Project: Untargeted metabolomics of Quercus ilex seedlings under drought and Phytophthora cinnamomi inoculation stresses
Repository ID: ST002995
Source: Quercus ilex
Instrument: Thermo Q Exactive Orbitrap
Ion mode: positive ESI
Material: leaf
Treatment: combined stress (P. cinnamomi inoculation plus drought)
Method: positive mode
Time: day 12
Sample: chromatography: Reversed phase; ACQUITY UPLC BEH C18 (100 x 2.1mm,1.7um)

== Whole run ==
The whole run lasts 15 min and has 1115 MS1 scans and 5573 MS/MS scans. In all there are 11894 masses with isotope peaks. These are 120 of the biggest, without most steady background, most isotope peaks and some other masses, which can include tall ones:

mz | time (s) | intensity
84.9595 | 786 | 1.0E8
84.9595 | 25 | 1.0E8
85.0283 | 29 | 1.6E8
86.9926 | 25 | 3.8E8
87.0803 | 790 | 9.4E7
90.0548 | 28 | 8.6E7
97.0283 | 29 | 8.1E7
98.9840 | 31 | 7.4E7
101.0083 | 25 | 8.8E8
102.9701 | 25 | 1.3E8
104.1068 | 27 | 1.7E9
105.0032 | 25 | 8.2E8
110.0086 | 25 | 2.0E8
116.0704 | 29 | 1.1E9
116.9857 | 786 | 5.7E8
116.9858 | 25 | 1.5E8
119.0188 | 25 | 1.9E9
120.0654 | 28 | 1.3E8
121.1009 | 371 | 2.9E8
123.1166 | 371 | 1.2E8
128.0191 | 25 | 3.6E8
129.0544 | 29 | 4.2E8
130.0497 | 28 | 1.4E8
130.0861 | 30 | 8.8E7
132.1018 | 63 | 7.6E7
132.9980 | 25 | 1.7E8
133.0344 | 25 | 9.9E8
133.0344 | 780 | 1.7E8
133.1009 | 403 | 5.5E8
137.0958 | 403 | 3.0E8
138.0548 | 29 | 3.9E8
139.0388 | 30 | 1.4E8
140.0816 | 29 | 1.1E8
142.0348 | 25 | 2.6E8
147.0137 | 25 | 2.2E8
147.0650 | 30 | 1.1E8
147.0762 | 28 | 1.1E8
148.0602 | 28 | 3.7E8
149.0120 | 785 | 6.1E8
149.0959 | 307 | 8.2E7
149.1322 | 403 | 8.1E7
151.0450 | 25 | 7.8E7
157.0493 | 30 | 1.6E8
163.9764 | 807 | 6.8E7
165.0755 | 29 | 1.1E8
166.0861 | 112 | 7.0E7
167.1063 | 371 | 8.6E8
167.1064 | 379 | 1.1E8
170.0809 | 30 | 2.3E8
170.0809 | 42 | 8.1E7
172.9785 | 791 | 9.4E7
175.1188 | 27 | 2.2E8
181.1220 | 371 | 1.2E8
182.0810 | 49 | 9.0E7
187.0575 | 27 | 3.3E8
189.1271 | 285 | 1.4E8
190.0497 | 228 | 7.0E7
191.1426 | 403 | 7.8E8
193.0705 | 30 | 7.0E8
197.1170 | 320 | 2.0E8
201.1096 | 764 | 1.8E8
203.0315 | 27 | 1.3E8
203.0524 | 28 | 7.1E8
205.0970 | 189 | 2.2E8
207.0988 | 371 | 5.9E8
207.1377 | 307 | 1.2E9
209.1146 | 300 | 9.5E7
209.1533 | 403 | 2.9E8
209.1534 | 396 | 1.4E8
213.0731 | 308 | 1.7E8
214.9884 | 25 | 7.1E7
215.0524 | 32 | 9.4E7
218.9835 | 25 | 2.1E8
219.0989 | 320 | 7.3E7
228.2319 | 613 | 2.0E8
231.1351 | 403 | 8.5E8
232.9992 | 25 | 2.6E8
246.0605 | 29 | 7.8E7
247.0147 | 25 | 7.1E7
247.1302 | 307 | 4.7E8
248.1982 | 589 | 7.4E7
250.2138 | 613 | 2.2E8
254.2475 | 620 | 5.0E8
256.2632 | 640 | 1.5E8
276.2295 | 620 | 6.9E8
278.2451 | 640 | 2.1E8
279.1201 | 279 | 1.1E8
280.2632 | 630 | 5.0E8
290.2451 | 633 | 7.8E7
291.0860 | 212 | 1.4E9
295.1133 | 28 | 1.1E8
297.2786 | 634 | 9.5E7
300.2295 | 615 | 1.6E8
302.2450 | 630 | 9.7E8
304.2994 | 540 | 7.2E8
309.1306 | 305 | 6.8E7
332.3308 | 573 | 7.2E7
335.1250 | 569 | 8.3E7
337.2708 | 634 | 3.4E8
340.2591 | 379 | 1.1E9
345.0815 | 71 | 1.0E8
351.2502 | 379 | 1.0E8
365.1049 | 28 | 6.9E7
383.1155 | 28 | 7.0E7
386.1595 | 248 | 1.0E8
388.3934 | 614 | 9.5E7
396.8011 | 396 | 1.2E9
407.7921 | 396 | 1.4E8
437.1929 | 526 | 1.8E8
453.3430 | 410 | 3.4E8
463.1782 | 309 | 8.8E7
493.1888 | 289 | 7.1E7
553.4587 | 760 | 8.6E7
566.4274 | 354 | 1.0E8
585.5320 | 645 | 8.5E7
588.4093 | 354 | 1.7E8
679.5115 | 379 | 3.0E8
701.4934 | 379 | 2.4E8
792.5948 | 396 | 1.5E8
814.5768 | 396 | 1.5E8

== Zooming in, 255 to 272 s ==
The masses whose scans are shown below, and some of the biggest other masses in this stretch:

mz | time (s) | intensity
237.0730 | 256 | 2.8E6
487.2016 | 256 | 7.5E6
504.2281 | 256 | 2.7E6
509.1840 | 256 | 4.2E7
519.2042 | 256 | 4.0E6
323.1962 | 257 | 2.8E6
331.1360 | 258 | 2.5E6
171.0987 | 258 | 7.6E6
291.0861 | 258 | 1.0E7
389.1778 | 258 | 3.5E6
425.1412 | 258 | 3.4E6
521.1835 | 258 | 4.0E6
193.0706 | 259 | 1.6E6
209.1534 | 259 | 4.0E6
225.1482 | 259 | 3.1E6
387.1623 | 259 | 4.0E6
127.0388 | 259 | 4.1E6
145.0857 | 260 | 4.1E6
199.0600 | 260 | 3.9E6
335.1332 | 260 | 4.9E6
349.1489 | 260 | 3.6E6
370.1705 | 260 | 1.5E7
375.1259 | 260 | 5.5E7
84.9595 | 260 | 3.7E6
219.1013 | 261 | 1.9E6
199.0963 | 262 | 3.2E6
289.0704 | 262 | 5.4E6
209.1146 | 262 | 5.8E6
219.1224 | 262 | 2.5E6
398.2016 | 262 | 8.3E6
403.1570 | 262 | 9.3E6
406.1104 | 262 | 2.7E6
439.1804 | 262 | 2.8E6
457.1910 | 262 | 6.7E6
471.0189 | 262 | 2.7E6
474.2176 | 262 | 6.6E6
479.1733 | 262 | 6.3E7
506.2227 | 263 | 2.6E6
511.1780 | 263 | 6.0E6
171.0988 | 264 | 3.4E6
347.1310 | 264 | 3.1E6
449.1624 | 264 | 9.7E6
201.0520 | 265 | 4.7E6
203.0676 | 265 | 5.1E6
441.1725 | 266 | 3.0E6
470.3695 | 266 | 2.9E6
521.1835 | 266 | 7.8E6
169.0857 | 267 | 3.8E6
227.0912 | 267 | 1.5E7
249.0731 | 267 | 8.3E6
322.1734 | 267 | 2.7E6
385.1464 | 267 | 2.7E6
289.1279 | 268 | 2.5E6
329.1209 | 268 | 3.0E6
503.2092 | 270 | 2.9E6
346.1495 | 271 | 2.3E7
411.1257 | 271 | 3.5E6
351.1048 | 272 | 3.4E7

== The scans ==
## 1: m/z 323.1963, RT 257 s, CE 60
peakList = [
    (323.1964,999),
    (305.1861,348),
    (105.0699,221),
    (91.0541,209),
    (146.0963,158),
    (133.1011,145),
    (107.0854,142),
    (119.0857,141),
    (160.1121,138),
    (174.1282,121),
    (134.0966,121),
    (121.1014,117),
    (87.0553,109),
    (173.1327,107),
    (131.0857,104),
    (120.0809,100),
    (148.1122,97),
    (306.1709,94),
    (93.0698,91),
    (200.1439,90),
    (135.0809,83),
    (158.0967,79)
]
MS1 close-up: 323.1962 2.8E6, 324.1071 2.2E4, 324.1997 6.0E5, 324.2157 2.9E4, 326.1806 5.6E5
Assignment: Best ion formula, uncertain: C17H27N2O4+. Estimated probability 0.77.
Ranked candidates for C17H26N2O4 [M+H]+:
- exo-BCN-Lysine, NC(CCCCNC(=O)OCC1C2CCC#CCCC21)C(=O)O 0.15
- other 0.85
Assigned peaks:
- 87.0553 C3H7N2O+
- 91.0541 C7H7+
- 93.0698 C7H9+
- 105.0699 C8H9+
- 107.0854 C8H11+
- 119.0857 C9H11+
- 120.0809 C8H10N+
- 121.1014 C9H13+
- 131.0857 C10H11+ (C7H16N2O4 lost)
- 133.1011 C10H13+ (C7H14N2O4 lost)
- 134.0966 C9H12N+ (C8H15NO4 lost)
- 135.0809 C9H11O+ (C8H16N2O3 lost)
- 146.0963 C10H12N+ (C7H15NO4 lost)
- 148.1122 C10H14N+ (C7H13NO4 lost)
- 158.0967 C11H12N+ (C6H15NO4 lost)
- 160.1121 C11H14N+ (C6H13NO4 lost)
- 173.1327 C13H17+ (C4H10N2O4 lost)
- 174.1282 C12H16N+ (C5H11NO4 lost)
- 200.1439 C14H18N+ (C3H9NO4 lost)
- 305.1861 C17H25N2O3+ (H2O lost)
- 323.1964 precursor

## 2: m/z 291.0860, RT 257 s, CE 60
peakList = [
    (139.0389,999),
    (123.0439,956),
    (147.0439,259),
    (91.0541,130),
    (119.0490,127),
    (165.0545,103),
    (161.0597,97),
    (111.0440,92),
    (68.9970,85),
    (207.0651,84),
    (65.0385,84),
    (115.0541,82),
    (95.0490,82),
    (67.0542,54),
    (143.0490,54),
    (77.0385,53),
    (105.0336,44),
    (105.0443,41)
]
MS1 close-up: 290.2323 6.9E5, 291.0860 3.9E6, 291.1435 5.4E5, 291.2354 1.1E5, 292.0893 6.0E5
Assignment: C15H14O6, seen as [M+H]+. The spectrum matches epicatechin, Oc1cc(O)c2c(c1)OC(c1ccc(O)c(O)c1)C(O)C2 (MSI level 2). Ambiguous: 3`,4,4`,5,7-Pentahydroxyflavan (Oc1cc(O)c2c(c1)OC(c1ccc(O)c(O)c1)CC2O) fits too. (Flavonoids).
Assigned peaks:
- 65.0385 C5H5+
- 67.0542 C5H7+
- 68.9970 C3HO2+
- 77.0385 C6H5+
- 91.0541 C7H7+
- 95.0490 C6H7O+ (C9H8O5 lost)
- 105.0336 C7H5O+ (C8H10O5 lost)
- 111.0440 C6H7O2+ (C9H8O4 lost)
- 115.0541 C9H7+ (C6H8O6 lost)
- 119.0490 C8H7O+ (C7H8O5 lost)
- 123.0439 C7H7O2+ (C8H8O4 lost)
- 139.0389 C7H7O3+ (C8H8O3 lost)
- 143.0490 C10H7O+ (C5H8O5 lost)
- 147.0439 C9H7O2+ (C6H8O4 lost)
- 161.0597 C10H9O2+ (C5H6O4 lost)
- 165.0545 C9H9O3+ (C6H6O3 lost)

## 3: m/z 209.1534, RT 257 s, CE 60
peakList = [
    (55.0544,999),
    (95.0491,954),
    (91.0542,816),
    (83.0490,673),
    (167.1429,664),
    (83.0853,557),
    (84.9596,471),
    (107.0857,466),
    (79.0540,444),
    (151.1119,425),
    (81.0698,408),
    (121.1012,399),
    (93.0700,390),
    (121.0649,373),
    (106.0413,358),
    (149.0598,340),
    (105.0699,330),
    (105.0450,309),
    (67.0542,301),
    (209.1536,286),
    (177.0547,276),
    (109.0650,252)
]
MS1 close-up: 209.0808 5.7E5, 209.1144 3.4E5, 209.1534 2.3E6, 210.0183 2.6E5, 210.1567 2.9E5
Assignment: Likely formula C13H20O2 ([M+H]+, ion C13H21O2+). Estimated probability 0.72.
Ranked candidates for C13H20O2 [M+H]+:
- CC(=O)C=CC12OC1(C)CCCC2(C)C 0.11
- 8-(3,3-dimethyloxiran-2-yl)-6-methylocta-3,5-dien-2-one, CC(=O)C=CC=C(C)CCC1OC1(C)C 0.03
- other 0.86
Assigned peaks:
- 55.0544 C4H7+ (C9H14O2 lost)
- 67.0542 C5H7+ (C8H14O2 lost)
- 79.0540 C6H7+ (C7H14O2 lost)
- 81.0698 C6H9+ (C7H12O2 lost)
- 83.0490 C5H7O+ (C8H14O lost)
- 83.0853 C6H11+ (C7H10O2 lost)
- 91.0542 C7H7+ (C6H14O2 lost)
- 93.0700 C7H9+ (C6H12O2 lost)
- 95.0491 C6H7O+ (C7H14O lost)
- 105.0699 C8H9+ (C5H12O2 lost)
- 106.0413 C7H6O+•
- 107.0857 C8H11+ (C5H10O2 lost)
- 109.0650 C7H9O+ (C6H12O lost)
- 121.0649 C8H9O+ (C5H12O lost)
- 121.1012 C9H13+ (C4H8O2 lost)
- 151.1119 C10H15O+ (C3H6O lost)
- 167.1429 C11H19O+ (C2H2O lost)
- 209.1536 precursor

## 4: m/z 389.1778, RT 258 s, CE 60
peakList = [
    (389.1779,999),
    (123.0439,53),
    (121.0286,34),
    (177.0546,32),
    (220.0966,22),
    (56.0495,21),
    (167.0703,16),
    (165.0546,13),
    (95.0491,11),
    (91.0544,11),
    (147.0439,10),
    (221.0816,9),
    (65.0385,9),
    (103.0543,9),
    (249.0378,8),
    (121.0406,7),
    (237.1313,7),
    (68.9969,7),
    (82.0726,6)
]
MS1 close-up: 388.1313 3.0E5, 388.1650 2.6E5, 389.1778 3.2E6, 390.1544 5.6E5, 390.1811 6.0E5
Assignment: Best ion formula, uncertain: C16H30NaO9+. This ion alone may not settle the call. Estimated probability 0.61.
Assigned peaks:
- 65.0385 C5H5+
- 68.9969 C3HO2+
- 91.0544 C7H7+
- 95.0491 C6H7O+
- 103.0543 C8H7+
- 121.0286 C7H5O2+
- 123.0439 C7H7O2+
- 147.0439 C9H7O2+
- 165.0546 C9H9O3+
- 167.0703 C9H11O3+
- 177.0546 C10H9O3+
- 389.1779 precursor

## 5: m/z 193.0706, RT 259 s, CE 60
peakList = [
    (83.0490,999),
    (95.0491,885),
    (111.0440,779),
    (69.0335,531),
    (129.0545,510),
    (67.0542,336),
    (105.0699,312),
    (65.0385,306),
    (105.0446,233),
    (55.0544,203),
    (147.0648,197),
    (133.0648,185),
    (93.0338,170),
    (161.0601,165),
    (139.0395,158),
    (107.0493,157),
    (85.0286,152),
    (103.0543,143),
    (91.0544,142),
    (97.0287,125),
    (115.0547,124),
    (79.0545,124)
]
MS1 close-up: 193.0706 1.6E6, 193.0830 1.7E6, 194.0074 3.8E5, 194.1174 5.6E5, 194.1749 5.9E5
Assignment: Level 3: C7H12O6 | [M+H]+ | Quinic acid or isomer | C1C(O)C(O)C(O)CC1(O)C(=O)O.
Assigned peaks:
- 55.0544 C4H7+ (C3H6O6 lost)
- 65.0385 C5H5+
- 67.0542 C5H7+ (C2H6O6 lost)
- 69.0335 C4H5O+ (C3H8O5 lost)
- 83.0490 C5H7O+ (C2H6O5 lost)
- 85.0286 C4H5O2+ (C3H8O4 lost)
- 93.0338 C6H5O+
- 95.0491 C6H7O+
- 97.0287 C5H5O2+
- 111.0440 C6H7O2+
- 129.0545 C6H9O3+ (CH2O2 + H2O lost)
- 139.0395 C7H7O3+ (3 H2O lost)
- 147.0648 C6H11O4+ (CH2O2 lost)

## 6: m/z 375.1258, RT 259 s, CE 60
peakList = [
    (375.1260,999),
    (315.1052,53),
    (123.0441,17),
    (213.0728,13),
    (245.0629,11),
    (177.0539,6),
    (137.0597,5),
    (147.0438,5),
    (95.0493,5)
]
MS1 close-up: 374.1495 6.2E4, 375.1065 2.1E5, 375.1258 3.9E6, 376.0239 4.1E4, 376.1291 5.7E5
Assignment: Likely formula C14H24O10 ([M+Na]+, ion C14H24NaO10+). Estimated probability 0.91.
Assigned peaks:
- 95.0493 C6H7O+
- 123.0441 C7H7O2+
- 137.0597 C8H9O2+
- 147.0438 C9H7O2+
- 177.0539 C10H9O3+
- 213.0728 C8H14NaO5+ (C6H10O5 lost)
- 245.0629 C8H14NaO7+ (C6H10O3 lost)
- 315.1052 C12H20NaO8+ (C2H4O2 lost)
- 375.1260 precursor

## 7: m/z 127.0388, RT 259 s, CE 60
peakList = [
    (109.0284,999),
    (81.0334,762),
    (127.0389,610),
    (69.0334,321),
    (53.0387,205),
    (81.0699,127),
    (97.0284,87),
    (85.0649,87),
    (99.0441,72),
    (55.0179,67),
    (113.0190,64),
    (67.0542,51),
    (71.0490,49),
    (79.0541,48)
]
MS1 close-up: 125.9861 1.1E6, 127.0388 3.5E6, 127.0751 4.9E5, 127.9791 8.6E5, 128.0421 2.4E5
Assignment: Level 3: related to the [M+H-H2O]+ ion of 3,4-dihydroxyphenylglycol, OCC(O)c1ccc(O)c(O)c1, with -C2H2 (-26.0157 Da). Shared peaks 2, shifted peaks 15. That gives C6H7O3+. The link is tentative.
Assigned peaks:
- 53.0387 C4H5+ (C2H2O3 lost)
- 69.0334 C4H5O+ (C2H2O2 lost)
- 71.0490 C4H7O+ (C2O2 lost)
- 81.0334 C5H5O+ (CH2O2 lost)
- 97.0284 C5H5O2+ (CH2O lost)
- 99.0441 C5H7O2+ (CO lost)
- 109.0284 C6H5O2+ (H2O lost)
- 127.0389 precursor

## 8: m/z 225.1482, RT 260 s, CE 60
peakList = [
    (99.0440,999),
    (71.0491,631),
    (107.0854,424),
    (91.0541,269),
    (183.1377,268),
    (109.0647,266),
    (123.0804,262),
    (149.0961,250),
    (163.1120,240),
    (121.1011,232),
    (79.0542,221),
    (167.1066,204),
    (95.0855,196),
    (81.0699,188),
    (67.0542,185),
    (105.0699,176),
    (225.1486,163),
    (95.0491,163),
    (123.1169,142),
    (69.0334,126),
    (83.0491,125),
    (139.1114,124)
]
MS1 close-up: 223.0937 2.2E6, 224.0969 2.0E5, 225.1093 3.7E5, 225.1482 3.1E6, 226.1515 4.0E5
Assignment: Ion formula C13H21O3+; adduct and structure open. Estimated probability 1.00.
Assigned peaks:
- 67.0542 C5H7+ (C8H14O3 lost)
- 69.0334 C4H5O+ (C9H16O2 lost)
- 71.0491 C4H7O+ (C9H14O2 lost)
- 79.0542 C6H7+ (C7H14O3 lost)
- 81.0699 C6H9+ (C7H12O3 lost)
- 83.0491 C5H7O+ (C8H14O2 lost)
- 91.0541 C7H7+ (C6H14O3 lost)
- 95.0491 C6H7O+ (C7H14O2 lost)
- 95.0855 C7H11+ (C6H10O3 lost)
- 99.0440 C5H7O2+ (C8H14O lost)
- 105.0699 C8H9+ (C5H12O3 lost)
- 107.0854 C8H11+ (C5H10O3 lost)
- 109.0647 C7H9O+ (C6H12O2 lost)
- 121.1011 C9H13+ (C4H8O3 lost)
- 123.0804 C8H11O+ (C5H10O2 lost)
- 123.1169 C9H15+ (C4H6O3 lost)
- 139.1114 C9H15O+ (C4H6O2 lost)
- 149.0961 C10H13O+ (C3H8O2 lost)
- 163.1120 C11H15O+ (C2H6O2 lost)
- 167.1066 C10H15O2+ (C3H6O lost)
- 183.1377 C11H19O2+ (C2H2O lost)
- 225.1486 precursor

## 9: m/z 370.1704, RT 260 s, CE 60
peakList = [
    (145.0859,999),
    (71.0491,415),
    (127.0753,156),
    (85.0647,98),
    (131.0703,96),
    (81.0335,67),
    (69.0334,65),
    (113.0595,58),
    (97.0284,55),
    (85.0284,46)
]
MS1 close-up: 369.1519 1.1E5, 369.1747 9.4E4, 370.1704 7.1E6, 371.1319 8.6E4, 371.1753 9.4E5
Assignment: Elutes with scan 6, and together they fit one molecule, C14H24O10, as [M+Na]+ there and [M+NH4]+ here. So this ion is probably C14H28NO10+.
Assigned peaks:
- 69.0334 C4H5O+
- 71.0491 C4H7O+
- 81.0335 C5H5O+
- 85.0284 C4H5O2+
- 85.0647 C5H9O+
- 97.0284 C5H5O2+
- 113.0595 C6H9O2+
- 127.0753 C7H11O2+
- 131.0703 C6H11O3+
- 145.0859 C7H13O3+

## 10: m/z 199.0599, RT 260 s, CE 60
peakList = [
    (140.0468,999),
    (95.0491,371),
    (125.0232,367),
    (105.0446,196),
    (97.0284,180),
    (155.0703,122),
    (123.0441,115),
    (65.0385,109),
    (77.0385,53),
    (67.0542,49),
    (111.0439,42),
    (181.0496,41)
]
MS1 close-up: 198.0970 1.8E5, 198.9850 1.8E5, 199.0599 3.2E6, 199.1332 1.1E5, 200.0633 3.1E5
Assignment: C9H10O5, [M+H]+: Syringic acid or an isomer (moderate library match). COc1cc(C(=O)O)cc(OC)c1O. Class: Benzenoids > Benzene and substituted derivatives.
Assigned peaks:
- 65.0385 C5H5+ (C4H6O5 lost)
- 67.0542 C5H7+ (C4H4O5 lost)
- 77.0385 C6H5+ (C3H6O5 lost)
- 95.0491 C6H7O+ (C3H4O4 lost)
- 97.0284 C5H5O2+ (C4H6O3 lost)
- 111.0439 C6H7O2+ (C3H4O3 lost)
- 123.0441 C7H7O2+ (C2H4O3 lost)
- 125.0232 C6H5O3+ (C3H6O2 lost)
- 140.0468 C7H8O3+•
- 155.0703 C8H11O3+ (CO2 lost)
- 181.0496 C9H9O4+ (H2O lost)

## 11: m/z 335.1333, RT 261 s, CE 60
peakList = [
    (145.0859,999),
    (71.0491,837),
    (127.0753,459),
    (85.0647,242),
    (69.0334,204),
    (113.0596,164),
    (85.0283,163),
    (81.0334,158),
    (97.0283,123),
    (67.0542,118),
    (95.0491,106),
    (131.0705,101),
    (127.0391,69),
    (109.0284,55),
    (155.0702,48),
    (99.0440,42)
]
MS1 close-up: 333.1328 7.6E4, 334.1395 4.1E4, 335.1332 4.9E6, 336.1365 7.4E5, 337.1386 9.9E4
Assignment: Ion formula C14H23O9+; adduct and structure open. Estimated probability 0.94.
Assigned peaks:
- 67.0542 C5H7+
- 69.0334 C4H5O+
- 71.0491 C4H7O+
- 81.0334 C5H5O+
- 85.0283 C4H5O2+
- 85.0647 C5H9O+
- 95.0491 C6H7O+
- 97.0283 C5H5O2+
- 99.0440 C5H7O2+
- 109.0284 C6H5O2+
- 113.0596 C6H9O2+
- 127.0391 C6H7O3+
- 127.0753 C7H11O2+
- 131.0705 C6H11O3+
- 145.0859 C7H13O3+ (C7H10O6 lost)
- 155.0702 C8H11O3+ (C6H12O6 lost)

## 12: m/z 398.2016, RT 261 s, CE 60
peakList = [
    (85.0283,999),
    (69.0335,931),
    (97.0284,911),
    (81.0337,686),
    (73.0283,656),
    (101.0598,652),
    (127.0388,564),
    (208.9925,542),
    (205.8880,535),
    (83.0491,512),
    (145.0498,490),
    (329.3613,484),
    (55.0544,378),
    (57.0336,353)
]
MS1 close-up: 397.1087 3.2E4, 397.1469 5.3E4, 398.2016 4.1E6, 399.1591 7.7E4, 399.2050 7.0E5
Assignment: Likely formula C16H28O10 ([M+NH4]+, ion C16H32NO10+). Estimated probability 0.96.
Assigned peaks:
- 55.0544 C4H7+
- 57.0336 C3H5O+
- 69.0335 C4H5O+
- 73.0283 C3H5O2+
- 81.0337 C5H5O+
- 83.0491 C5H7O+
- 85.0283 C4H5O2+
- 97.0284 C5H5O2+
- 101.0598 C5H9O2+
- 127.0388 C6H7O3+
- 145.0498 C6H9O4+
- 208.9925 C5H5O9+

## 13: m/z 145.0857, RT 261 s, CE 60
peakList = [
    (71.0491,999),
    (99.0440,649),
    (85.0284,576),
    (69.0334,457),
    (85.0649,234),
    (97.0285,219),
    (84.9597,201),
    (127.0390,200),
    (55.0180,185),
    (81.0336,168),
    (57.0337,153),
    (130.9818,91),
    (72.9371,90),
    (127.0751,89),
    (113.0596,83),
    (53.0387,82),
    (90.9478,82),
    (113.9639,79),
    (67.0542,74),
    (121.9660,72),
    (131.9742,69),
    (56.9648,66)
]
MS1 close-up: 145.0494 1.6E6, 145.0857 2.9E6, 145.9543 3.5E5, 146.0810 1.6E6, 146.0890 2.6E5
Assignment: Ion formula C7H13O3+; adduct and structure open. Estimated probability 1.00.
Assigned peaks:
- 53.0387 C4H5+ (C3H8O3 lost)
- 55.0180 C3H3O+ (C4H10O2 lost)
- 57.0337 C3H5O+ (C4H8O2 lost)
- 67.0542 C5H7+ (C2H6O3 lost)
- 69.0334 C4H5O+ (C3H8O2 lost)
- 71.0491 C4H7O+ (C3H6O2 lost)
- 81.0336 C5H5O+
- 85.0284 C4H5O2+ (C3H8O lost)
- 85.0649 C5H9O+ (C2H4O2 lost)
- 97.0285 C5H5O2+
- 99.0440 C5H7O2+ (C2H6O lost)
- 113.0596 C6H9O2+ (CH4O lost)
- 127.0751 C7H11O2+ (H2O lost)

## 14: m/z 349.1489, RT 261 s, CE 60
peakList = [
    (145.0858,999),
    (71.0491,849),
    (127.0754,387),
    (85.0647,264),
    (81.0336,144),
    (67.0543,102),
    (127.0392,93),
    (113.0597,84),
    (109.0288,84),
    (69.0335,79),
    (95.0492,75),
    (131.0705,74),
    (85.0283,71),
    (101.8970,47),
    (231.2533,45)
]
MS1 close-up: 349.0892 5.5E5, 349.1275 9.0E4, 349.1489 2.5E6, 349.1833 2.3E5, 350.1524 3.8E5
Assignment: Ion formula C15H25O9+; adduct and structure open. Estimated probability 0.93.
Assigned peaks:
- 67.0543 C5H7+
- 69.0335 C4H5O+
- 71.0491 C4H7O+
- 81.0336 C5H5O+
- 85.0283 C4H5O2+
- 85.0647 C5H9O+
- 95.0492 C6H7O+
- 109.0288 C6H5O2+
- 113.0597 C6H9O2+
- 127.0392 C6H7O3+
- 127.0754 C7H11O2+
- 131.0705 C6H11O3+
- 145.0858 C7H13O3+

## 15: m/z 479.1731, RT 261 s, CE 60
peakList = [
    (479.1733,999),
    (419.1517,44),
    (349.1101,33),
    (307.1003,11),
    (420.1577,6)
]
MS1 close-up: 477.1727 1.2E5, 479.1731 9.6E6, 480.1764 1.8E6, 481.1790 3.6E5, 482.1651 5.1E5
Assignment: Likely formula C18H32O13 ([M+Na]+, ion C18H32NaO13+). Estimated probability 0.97. Class: Organooxygen compounds.
Assigned peaks:
- 307.1003 C10H20NaO9+ (C8H12O4 lost)
- 349.1101 C12H22NaO10+ (C6H10O3 lost)
- 419.1517 C16H28NaO11+ (C2H4O2 lost)
- 479.1733 precursor

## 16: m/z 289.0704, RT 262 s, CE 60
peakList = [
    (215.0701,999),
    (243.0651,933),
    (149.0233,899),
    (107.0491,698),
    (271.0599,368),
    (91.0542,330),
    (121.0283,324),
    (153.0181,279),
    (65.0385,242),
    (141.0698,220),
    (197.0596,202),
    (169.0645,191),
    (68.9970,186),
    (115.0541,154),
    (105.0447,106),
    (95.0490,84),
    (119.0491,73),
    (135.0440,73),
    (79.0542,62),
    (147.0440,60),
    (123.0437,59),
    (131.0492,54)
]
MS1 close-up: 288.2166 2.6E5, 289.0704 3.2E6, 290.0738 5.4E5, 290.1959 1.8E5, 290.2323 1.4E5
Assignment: Formula C15H12O6, ion [M+H]+. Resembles Dihydrokaempferol (O=C1c2c(O)cc(O)cc2OC(c2ccc(O)cc2)C1O) but not peak for peak; possibly an isomer. Could also be Maesopsin (O=C1c2c(O)cc(O)cc2OC1(O)Cc1ccc(O)cc1).
Assigned peaks:
- 65.0385 C5H5+
- 68.9970 C3HO2+
- 91.0542 C7H7+ (C8H6O6 lost)
- 107.0491 C7H7O+ (C8H6O5 lost)
- 115.0541 C9H7+ (C6H6O6 lost)
- 119.0491 C8H7O+ (C7H6O5 lost)
- 121.0283 C7H5O2+ (C8H8O4 lost)
- 131.0492 C9H7O+ (C6H6O5 lost)
- 141.0698 C11H9+ (C4H4O6 lost)
- 147.0440 C9H7O2+ (C6H6O4 lost)
- 149.0233 C8H5O3+ (C7H8O3 lost)
- 153.0181 C7H5O4+ (C8H8O2 lost)
- 169.0645 C12H9O+ (C3H4O5 lost)
- 197.0596 C13H9O2+ (C2H4O4 lost)
- 215.0701 C13H11O3+ (C2H2O3 lost)
- 243.0651 C14H11O4+ (CH2O2 lost)
- 271.0599 C15H11O5+ (H2O lost)

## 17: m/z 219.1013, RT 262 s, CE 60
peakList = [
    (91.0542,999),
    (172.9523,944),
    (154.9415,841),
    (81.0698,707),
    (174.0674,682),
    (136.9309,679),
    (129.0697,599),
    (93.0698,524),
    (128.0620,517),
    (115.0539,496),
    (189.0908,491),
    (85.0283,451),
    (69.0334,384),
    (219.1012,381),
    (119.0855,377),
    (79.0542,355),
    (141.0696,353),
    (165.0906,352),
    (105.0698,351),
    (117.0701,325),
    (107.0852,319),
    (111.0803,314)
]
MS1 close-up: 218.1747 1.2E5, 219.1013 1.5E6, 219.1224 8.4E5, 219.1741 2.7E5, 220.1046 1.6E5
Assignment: Ion formula C13H15O3+; adduct and structure open. Estimated probability 0.97.
Assigned peaks:
- 69.0334 C4H5O+ (C9H10O2 lost)
- 79.0542 C6H7+ (C7H8O3 lost)
- 81.0698 C6H9+ (C7H6O3 lost)
- 85.0283 C4H5O2+ (C9H10O lost)
- 91.0542 C7H7+ (C6H8O3 lost)
- 93.0698 C7H9+ (C6H6O3 lost)
- 105.0698 C8H9+ (C5H6O3 lost)
- 107.0852 C8H11+ (C5H4O3 lost)
- 111.0803 C7H11O+ (C6H4O2 lost)
- 115.0539 C9H7+ (C4H8O3 lost)
- 117.0701 C9H9+ (C4H6O3 lost)
- 119.0855 C9H11+ (C4H4O3 lost)
- 128.0620 C10H8+•
- 129.0697 C10H9+ (C3H6O3 lost)
- 141.0696 C11H9+ (C2H6O3 lost)
- 165.0906 C10H13O2+ (C3H2O lost)
- 174.0674 C11H10O2+•
- 189.0908 C12H13O2+ (CH2O lost)
- 219.1012 precursor

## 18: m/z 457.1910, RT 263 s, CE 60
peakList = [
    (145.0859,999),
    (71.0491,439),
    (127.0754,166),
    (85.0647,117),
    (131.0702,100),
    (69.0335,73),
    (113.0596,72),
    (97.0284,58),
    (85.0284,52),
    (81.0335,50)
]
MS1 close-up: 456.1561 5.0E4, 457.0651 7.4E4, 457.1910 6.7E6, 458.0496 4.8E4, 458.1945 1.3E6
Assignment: Comes out with scan 15, and together they fit one molecule, C18H32O13, as [M+Na]+ there and [M+H]+ here. That would make the ion C18H33O13+.
Assigned peaks:
- 69.0335 C4H5O+
- 71.0491 C4H7O+
- 81.0335 C5H5O+
- 85.0284 C4H5O2+
- 85.0647 C5H9O+
- 97.0284 C5H5O2+
- 113.0596 C6H9O2+
- 127.0754 C7H11O2+
- 131.0702 C6H11O3+
- 145.0859 C7H13O3+

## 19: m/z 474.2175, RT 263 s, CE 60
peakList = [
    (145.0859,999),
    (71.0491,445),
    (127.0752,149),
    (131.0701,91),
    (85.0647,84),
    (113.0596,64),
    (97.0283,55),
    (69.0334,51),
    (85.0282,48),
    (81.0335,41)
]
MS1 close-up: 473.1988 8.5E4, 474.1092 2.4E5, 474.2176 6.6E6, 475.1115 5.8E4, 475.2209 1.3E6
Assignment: Appears at about the same time as scan 15, and the two masses fit one molecule, C18H32O13, as [M+Na]+ there and [M+NH4]+ here. The ion is then C18H36NO13+.
Assigned peaks:
- 69.0334 C4H5O+
- 71.0491 C4H7O+
- 81.0335 C5H5O+
- 85.0282 C4H5O2+
- 85.0647 C5H9O+
- 97.0283 C5H5O2+
- 113.0596 C6H9O2+
- 127.0752 C7H11O2+
- 131.0701 C6H11O3+
- 145.0859 C7H13O3+

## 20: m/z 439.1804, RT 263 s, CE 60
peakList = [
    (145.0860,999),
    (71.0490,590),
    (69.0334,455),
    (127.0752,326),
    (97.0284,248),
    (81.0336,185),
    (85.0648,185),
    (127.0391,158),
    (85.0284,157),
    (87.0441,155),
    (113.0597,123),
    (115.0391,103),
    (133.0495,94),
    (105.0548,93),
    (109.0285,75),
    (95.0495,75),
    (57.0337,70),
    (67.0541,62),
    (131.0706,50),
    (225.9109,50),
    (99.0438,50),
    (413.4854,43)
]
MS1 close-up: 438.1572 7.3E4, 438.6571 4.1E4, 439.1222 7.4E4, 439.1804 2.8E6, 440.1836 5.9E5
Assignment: Best ion formula, uncertain: C18H31O12+. Estimated probability 0.76.
Assigned peaks:
- 57.0337 C3H5O+
- 67.0541 C5H7+
- 69.0334 C4H5O+
- 71.0490 C4H7O+
- 81.0336 C5H5O+
- 85.0284 C4H5O2+
- 85.0648 C5H9O+
- 87.0441 C4H7O2+
- 95.0495 C6H7O+
- 97.0284 C5H5O2+
- 99.0438 C5H7O2+
- 105.0548 C4H9O3+
- 109.0285 C6H5O2+
- 113.0597 C6H9O2+
- 115.0391 C5H7O3+
- 127.0391 C6H7O3+
- 127.0752 C7H11O2+
- 131.0706 C6H11O3+
- 133.0495 C5H9O4+
- 145.0860 C7H13O3+

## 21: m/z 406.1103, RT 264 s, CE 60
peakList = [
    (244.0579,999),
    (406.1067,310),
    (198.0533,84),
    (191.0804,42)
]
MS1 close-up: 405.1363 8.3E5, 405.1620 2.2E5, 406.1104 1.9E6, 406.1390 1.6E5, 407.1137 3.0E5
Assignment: Likely formula C17H21NO9 ([M+Na]+, ion C17H21NNaO9+). Estimated probability 0.85.
Assigned peaks:
- 198.0533 C10H9NNaO2+
- 244.0579 C11H11NNaO4+ (C6H10O5 lost)
- 406.1067 precursor

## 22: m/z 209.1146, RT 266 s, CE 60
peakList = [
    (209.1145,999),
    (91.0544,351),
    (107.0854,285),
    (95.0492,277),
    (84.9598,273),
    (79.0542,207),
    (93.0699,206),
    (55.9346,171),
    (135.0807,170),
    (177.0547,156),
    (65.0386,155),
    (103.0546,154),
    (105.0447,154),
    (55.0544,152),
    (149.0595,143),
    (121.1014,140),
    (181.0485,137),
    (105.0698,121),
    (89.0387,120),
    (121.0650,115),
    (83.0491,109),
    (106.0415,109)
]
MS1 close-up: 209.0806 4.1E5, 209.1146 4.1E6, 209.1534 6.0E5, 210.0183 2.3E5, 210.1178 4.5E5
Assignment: Ion formula C10H18NaO3+; adduct and structure open. Estimated probability 0.92.
Ranked candidates for C10H18O3 [M+Na]+:
- Epomediol, CC1(C)OC2(C)C(O)CC1CC2O 0.12
- other 0.88
Assigned peaks:
- 55.0544 C4H7+ (C6H11NaO3 lost)
- 65.0386 C5H5+
- 79.0542 C6H7+
- 83.0491 C5H7O+ (C5H11NaO2 lost)
- 89.0387 C7H5+
- 91.0544 C7H7+
- 93.0699 C7H9+
- 95.0492 C6H7O+
- 103.0546 C8H7+
- 105.0698 C8H9+
- 107.0854 C8H11+
- 121.0650 C8H9O+
- 121.1014 C9H13+
- 135.0807 C9H11O+
- 209.1145 precursor

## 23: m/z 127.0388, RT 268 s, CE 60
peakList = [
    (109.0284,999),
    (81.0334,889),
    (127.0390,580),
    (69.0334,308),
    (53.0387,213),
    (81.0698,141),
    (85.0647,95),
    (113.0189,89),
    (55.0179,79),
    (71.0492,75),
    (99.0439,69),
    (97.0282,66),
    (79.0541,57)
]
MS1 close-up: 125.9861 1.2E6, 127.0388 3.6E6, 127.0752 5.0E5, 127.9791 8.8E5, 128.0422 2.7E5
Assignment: Ion formula C6H7O3+; adduct and structure open. Estimated probability 1.00. Class: Organooxygen compounds.
Assigned peaks:
- 53.0387 C4H5+ (C2H2O3 lost)
- 55.0179 C3H3O+ (C3H4O2 lost)
- 69.0334 C4H5O+ (C2H2O2 lost)
- 71.0492 C4H7O+ (C2O2 lost)
- 81.0334 C5H5O+ (CH2O2 lost)
- 97.0282 C5H5O2+ (CH2O lost)
- 99.0439 C5H7O2+ (CO lost)
- 109.0284 C6H5O2+ (H2O lost)
- 127.0390 precursor

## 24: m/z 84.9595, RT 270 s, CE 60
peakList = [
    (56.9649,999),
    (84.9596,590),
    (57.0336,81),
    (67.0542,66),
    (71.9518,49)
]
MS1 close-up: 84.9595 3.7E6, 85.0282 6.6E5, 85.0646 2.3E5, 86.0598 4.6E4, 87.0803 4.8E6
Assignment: Likely inorganic or metal-containing ion. Estimated probability 0.80.

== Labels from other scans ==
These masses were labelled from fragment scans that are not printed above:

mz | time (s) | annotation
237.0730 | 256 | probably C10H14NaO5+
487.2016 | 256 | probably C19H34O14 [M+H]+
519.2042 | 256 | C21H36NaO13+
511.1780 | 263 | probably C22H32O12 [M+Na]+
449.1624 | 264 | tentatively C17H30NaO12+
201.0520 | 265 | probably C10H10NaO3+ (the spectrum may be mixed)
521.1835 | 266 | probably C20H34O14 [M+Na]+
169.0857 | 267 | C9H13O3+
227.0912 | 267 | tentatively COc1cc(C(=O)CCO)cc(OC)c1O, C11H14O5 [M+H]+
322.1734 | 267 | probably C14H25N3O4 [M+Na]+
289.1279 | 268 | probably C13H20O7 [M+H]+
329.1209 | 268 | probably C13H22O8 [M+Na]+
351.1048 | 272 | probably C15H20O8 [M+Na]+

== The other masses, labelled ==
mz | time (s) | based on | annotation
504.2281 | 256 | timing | probably [M+NH4]+ of the molecule that gives 487.2016 (C19H34O14)
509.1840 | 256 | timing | probably [M+Na]+ of the molecule that gives 487.2016 (C19H34O14)
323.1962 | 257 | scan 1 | tentatively C17H27N2O4+
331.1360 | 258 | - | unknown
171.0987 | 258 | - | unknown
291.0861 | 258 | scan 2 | putatively epicatechin or an isomer, C15H14O6 [M+H]+
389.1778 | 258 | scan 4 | tentatively C16H30NaO9+
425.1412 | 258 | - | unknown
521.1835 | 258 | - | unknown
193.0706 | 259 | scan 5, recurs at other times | tentatively Quinic acid or an isomer, C7H12O6 [M+H]+ (perhaps background, or a peak's tail)
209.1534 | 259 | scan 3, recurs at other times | probably C13H20O2 [M+H]+ (perhaps background, or a peak's tail)
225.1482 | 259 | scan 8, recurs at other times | C13H21O3+ (perhaps background, or a peak's tail)
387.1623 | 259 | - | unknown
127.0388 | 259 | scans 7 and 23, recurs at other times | C6H7O3+ (perhaps background, or a peak's tail)
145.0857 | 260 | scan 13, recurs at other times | C7H13O3+ (perhaps background, or a peak's tail)
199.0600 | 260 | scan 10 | tentatively Syringic acid or an isomer, C9H10O5 [M+H]+
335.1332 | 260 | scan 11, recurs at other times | C14H23O9+ (perhaps background, or a peak's tail)
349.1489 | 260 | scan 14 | C15H25O9+
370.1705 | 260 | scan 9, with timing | probably [M+NH4]+ of the molecule that gives 375.1259 (C14H24O10)
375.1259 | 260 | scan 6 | probably C14H24O10 [M+Na]+
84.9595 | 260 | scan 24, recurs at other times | probably an inorganic or metal-containing ion (perhaps background, or a peak's tail)
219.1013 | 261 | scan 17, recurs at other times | C13H15O3+ (perhaps background, or a peak's tail)
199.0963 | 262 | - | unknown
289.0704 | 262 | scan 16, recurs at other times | tentatively Dihydrokaempferol or an isomer, C15H12O6 [M+H]+ (perhaps background, or a peak's tail)
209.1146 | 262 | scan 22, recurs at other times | C10H18NaO3+ (perhaps background, or a peak's tail)
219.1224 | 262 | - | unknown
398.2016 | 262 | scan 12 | probably C16H28O10 [M+NH4]+
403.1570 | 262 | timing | probably [M+Na]+ of the molecule that gives 398.2016 (C16H28O10)
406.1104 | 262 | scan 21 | probably C17H21NO9 [M+Na]+
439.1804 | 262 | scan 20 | tentatively C18H31O12+
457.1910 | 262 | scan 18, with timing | probably [M+H]+ of the molecule that gives 479.1733 (C18H32O13)
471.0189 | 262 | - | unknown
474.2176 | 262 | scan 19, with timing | probably [M+NH4]+ of the molecule that gives 479.1733 (C18H32O13)
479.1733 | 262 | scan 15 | probably C18H32O13 [M+Na]+
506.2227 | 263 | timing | probably [M+NH4]+ of the molecule that gives 511.1780 (C22H32O12)
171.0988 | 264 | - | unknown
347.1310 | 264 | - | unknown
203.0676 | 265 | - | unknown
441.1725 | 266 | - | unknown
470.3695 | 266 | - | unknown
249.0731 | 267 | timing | probably [M+Na]+ of the molecule that gives 227.0912 (tentatively COc1cc(C(=O)CCO)cc(OC)c1O)
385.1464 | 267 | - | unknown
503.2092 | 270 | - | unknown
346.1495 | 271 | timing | probably [M+NH4]+ of the molecule that gives 351.1048 (C15H20O8)
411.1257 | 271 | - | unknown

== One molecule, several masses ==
- At 256 s, 3 masses probably come from one molecule, C19H34O14: 487.2016 [M+H]+, 509.1840 [M+Na]+ and 504.2281 [M+NH4]+.
- At 260 s, 2 masses probably come from one molecule, C14H24O10: 375.1259 [M+Na]+ and 370.1705 [M+NH4]+.
- At 262 s, 3 masses probably come from one molecule, C18H32O13: 479.1733 [M+Na]+, 457.1910 [M+H]+ and 474.2176 [M+NH4]+.
- At 262 s, 2 masses probably come from one molecule, C16H28O10: 398.2016 [M+NH4]+ and 403.1570 [M+Na]+.
- At 263 s, 2 masses probably come from one molecule, C22H32O12: 511.1780 [M+Na]+ and 506.2227 [M+NH4]+.
- At 267 s, 2 masses probably come from one molecule, tentatively COc1cc(C(=O)CCO)cc(OC)c1O (C11H14O5): 227.0912 [M+H]+ and 249.0731 [M+Na]+.
- At 272 s, 2 masses probably come from one molecule, C15H20O8: 351.1048 [M+Na]+ and 346.1495 [M+NH4]+.